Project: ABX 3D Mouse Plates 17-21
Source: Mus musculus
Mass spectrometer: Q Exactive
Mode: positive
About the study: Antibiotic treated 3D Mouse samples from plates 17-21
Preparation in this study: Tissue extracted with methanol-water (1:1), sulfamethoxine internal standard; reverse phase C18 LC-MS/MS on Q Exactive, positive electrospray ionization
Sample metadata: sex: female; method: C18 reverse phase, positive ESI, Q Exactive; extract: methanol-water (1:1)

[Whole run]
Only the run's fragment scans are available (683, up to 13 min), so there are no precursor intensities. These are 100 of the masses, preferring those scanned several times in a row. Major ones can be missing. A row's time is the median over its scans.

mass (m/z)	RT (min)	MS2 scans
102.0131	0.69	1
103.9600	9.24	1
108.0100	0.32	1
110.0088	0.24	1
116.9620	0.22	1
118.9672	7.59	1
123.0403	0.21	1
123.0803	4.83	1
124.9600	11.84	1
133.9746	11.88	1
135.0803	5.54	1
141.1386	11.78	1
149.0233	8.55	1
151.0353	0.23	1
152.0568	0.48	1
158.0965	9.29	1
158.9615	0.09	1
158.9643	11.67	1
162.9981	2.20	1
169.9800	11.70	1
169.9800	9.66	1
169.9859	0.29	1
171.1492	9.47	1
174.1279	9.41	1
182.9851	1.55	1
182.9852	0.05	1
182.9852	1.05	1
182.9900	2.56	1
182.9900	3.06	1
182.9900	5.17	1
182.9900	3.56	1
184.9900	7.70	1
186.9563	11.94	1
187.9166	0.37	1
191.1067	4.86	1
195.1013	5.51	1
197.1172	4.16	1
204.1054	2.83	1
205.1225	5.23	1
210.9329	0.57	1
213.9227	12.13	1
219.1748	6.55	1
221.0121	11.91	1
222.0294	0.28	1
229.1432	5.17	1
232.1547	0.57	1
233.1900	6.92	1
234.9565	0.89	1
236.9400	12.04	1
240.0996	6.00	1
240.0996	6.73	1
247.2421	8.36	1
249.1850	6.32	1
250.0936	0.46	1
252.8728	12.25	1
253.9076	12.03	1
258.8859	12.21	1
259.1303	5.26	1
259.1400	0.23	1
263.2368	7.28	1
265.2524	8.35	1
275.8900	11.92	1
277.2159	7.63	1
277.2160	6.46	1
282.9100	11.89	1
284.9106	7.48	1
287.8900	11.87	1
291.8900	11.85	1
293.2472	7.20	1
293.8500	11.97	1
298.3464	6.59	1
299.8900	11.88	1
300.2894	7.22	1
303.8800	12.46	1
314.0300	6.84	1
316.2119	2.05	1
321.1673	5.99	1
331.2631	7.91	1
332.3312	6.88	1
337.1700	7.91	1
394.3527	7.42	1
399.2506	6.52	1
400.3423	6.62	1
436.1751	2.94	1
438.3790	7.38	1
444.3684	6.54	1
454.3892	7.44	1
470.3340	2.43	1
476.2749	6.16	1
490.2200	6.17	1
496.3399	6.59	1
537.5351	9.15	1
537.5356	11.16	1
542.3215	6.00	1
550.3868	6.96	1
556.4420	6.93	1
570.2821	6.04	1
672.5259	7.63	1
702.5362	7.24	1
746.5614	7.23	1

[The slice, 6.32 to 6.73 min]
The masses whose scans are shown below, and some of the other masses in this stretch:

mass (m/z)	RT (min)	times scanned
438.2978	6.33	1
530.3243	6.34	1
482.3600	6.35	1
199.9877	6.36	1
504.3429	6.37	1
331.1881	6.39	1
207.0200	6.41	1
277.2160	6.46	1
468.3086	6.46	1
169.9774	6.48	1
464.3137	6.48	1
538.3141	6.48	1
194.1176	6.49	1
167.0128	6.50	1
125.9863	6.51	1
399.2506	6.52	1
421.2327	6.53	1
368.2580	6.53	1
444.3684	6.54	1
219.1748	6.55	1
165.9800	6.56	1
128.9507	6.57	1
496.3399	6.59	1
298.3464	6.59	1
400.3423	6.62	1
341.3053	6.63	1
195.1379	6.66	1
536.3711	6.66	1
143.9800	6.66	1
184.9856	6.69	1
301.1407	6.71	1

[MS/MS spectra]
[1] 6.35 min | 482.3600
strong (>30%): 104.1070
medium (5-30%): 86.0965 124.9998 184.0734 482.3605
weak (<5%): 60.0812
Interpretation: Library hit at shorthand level: LPC O-16:0 | C24H52NO6P | [M+H]+. Branching and the place of the chain on the backbone are not determined.
Peaks: m/z 482.3605 C24H53NO6P+ (precursor) | m/z 184.0734 C5H15NO4P+ | m/z 124.9998 C2H6O4P+ | m/z 104.1070 C5H14NO+ | m/z 86.0965 C5H12N+ | m/z 60.0812 C3H10N+

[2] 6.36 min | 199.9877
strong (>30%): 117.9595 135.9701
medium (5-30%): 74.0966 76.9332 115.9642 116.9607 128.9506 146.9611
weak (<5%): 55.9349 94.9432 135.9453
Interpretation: Likely inorganic or metal-containing ion.

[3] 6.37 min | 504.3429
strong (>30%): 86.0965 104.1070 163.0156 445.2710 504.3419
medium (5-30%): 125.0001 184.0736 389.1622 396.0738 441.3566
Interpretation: Comes out with scan 1, and together they fit one molecule, C24H52NO6P, as [M+H]+ there and [M+Na]+ here. A weak lead: LPC O-16:0, C24H52NO6P, [M+Na]+.
Peaks: m/z 504.3419 C24H52NNaO6P+ (precursor) | m/z 104.1070 C5H14NO+ | m/z 86.0965 C5H12N+

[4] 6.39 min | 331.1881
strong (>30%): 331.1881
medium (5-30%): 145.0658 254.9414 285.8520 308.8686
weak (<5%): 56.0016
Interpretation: Ion formula probably C18H28NaO4+.

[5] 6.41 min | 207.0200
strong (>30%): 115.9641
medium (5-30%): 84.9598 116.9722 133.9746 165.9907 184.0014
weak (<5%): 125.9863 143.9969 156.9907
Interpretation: Likely inorganic or metal-containing ion.

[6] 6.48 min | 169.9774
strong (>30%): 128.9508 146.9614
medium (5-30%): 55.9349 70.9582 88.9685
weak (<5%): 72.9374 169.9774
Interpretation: Likely inorganic or metal-containing ion.

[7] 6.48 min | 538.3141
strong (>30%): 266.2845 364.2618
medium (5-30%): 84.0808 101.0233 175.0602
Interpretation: Probably PE 20:1;O, C25H48NO9P, as [M+H]+. This scan alone may not settle the call.
Peaks: m/z 364.2618 C18H39NO4P+ (C7H10O5 lost) | m/z 266.2845 C18H36N+ | m/z 175.0602 C7H11O5+ | m/z 101.0233 C4H5O3+ | m/z 84.0808 C5H10N+

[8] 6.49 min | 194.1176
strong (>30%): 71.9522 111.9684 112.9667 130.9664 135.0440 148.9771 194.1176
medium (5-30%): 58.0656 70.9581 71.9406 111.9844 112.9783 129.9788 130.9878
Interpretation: Composition C11H16NO2+; not identified further. Much of the strong signal is not assigned to this ion.

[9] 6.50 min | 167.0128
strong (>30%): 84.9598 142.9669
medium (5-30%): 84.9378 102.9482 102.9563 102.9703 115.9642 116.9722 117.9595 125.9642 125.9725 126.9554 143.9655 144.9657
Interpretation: Likely inorganic or metal-containing ion.

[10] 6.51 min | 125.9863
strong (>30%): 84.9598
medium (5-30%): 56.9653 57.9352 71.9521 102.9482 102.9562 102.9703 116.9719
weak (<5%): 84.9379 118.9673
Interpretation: Likely inorganic or metal-containing ion.

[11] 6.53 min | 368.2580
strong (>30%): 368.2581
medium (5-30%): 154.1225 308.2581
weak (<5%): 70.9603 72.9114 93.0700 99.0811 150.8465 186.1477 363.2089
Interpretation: Ion formula probably C24H34NO2+.

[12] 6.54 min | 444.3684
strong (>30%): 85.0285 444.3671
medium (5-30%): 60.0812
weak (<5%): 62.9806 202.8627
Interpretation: Probably CAR 18:0;O, C25H49NO5, as [M+H]+.
Peaks: m/z 444.3671 C25H50NO5+ (precursor) | m/z 85.0285 C4H5O2+ | m/z 60.0812 C3H10N+

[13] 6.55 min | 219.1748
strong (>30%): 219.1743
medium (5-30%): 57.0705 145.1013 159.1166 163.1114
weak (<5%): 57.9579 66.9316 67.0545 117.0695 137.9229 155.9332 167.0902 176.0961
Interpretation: Ion formula probably C15H23O+.
Peaks: m/z 219.1743 C15H23O+ (precursor) | m/z 163.1114 C11H15O+ (C4H8 lost) | m/z 159.1166 C12H15+ (C3H8O lost) | m/z 145.1013 C11H13+ (C4H10O lost) | m/z 117.0695 C9H9+ (C6H14O lost) | m/z 67.0545 C5H7+ (C10H16O lost) | m/z 57.0705 C4H9+ (C11H14O lost)

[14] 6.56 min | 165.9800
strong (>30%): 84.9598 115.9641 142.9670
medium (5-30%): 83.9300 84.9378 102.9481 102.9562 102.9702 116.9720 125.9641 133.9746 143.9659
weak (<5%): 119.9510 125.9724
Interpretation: Likely inorganic or metal-containing ion.

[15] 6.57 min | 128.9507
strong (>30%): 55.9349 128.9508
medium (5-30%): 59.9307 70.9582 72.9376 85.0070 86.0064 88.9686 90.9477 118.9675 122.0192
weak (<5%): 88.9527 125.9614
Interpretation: Likely inorganic or metal-containing ion.

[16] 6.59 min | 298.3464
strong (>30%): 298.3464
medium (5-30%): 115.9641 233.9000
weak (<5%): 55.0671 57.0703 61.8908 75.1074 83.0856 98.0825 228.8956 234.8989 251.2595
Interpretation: Composition C20H44N+; not identified further. This scan alone may not settle the call.

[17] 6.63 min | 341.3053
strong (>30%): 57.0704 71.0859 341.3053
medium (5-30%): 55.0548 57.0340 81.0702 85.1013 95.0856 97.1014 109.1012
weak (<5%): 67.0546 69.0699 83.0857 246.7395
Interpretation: Probably MG 18:0, C21H42O4, as [M+H-H2O]+.
Peaks: m/z 341.3053 C21H41O3+ (precursor) | m/z 109.1012 C8H13+ | m/z 97.1014 C7H13+ | m/z 95.0856 C7H11+ | m/z 85.1013 C6H13+ | m/z 83.0857 C6H11+ | m/z 81.0702 C6H9+ | m/z 71.0859 C5H11+ | m/z 69.0699 C5H9+ | m/z 67.0546 C5H7+ | m/z 57.0704 C4H9+ | m/z 57.0340 C3H5O+ | m/z 55.0548 C4H7+

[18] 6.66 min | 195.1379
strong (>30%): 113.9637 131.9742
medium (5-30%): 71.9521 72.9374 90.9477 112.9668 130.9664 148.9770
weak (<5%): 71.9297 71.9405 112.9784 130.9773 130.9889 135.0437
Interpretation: C12H19O2+; most likely C12H18O2 as [M+H]+. No structure assigned. Much of the strong signal is not assigned to this ion.

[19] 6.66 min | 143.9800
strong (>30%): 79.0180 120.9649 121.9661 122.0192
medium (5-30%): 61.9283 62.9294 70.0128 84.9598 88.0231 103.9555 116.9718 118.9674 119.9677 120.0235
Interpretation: Likely inorganic or metal-containing ion.

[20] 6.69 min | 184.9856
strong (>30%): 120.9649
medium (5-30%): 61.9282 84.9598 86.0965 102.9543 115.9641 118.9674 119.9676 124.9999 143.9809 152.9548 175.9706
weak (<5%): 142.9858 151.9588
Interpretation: Likely inorganic or metal-containing ion.

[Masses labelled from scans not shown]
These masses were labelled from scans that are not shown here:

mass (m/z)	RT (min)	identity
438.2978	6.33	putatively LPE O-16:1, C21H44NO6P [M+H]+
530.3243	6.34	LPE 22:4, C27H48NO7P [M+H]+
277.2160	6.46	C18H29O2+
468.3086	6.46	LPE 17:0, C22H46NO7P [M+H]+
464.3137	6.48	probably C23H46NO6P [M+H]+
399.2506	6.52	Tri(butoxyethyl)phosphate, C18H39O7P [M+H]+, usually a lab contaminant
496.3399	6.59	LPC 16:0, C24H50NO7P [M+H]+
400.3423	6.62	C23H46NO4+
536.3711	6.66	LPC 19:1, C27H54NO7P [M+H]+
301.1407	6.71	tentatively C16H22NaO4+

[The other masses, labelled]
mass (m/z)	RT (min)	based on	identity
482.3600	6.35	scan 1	putatively LPC O-16:0, C24H52NO6P [M+H]+
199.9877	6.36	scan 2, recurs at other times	probably an inorganic or metal-containing ion (perhaps background, or a peak's tail)
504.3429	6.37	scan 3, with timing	probably [M+Na]+ of the molecule that gives 482.3600 (putatively LPC O-16:0)
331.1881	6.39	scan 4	tentatively C18H28NaO4+
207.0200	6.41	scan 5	probably an inorganic or metal-containing ion
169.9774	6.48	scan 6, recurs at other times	probably an inorganic or metal-containing ion (perhaps background, or a peak's tail)
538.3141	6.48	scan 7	likely PE 20:1;O, C25H48NO9P [M+H]+
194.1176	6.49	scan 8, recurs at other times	probably C11H16NO2+ (the spectrum may be mixed) (perhaps background, or a peak's tail)
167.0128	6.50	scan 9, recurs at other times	probably an inorganic or metal-containing ion (perhaps background, or a peak's tail)
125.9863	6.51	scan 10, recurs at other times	probably an inorganic or metal-containing ion (perhaps background, or a peak's tail)
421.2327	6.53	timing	probably [M+Na]+ of the molecule that gives 399.2506 (Tri(butoxyethyl)phosphate), usually a lab contaminant
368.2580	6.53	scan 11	tentatively C24H34NO2+
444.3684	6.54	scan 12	likely CAR 18:0;O, C25H49NO5 [M+H]+
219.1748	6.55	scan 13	tentatively C15H23O+
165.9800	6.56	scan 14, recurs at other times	probably an inorganic or metal-containing ion (perhaps background, or a peak's tail)
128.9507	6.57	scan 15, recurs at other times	probably an inorganic or metal-containing ion (perhaps background, or a peak's tail)
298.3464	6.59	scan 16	probably C20H44N+
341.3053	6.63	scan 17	likely MG 18:0, C21H42O4 [M+H-H2O]+
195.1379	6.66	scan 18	probably C12H18O2 [M+H]+ (the spectrum may be mixed)
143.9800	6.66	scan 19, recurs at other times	probably an inorganic or metal-containing ion (perhaps background, or a peak's tail)
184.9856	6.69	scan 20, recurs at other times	probably an inorganic or metal-containing ion (perhaps background, or a peak's tail)

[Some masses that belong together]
- At 6.35 min, 2 masses probably come from one molecule, putatively LPC O-16:0 (C24H52NO6P): 482.3600 [M+H]+ and 504.3429 [M+Na]+.
- At 6.52 min, 2 masses probably come from one molecule, Tri(butoxyethyl)phosphate (C18H39O7P), usually a lab contaminant: 399.2506 [M+H]+ and 421.2327 [M+Na]+.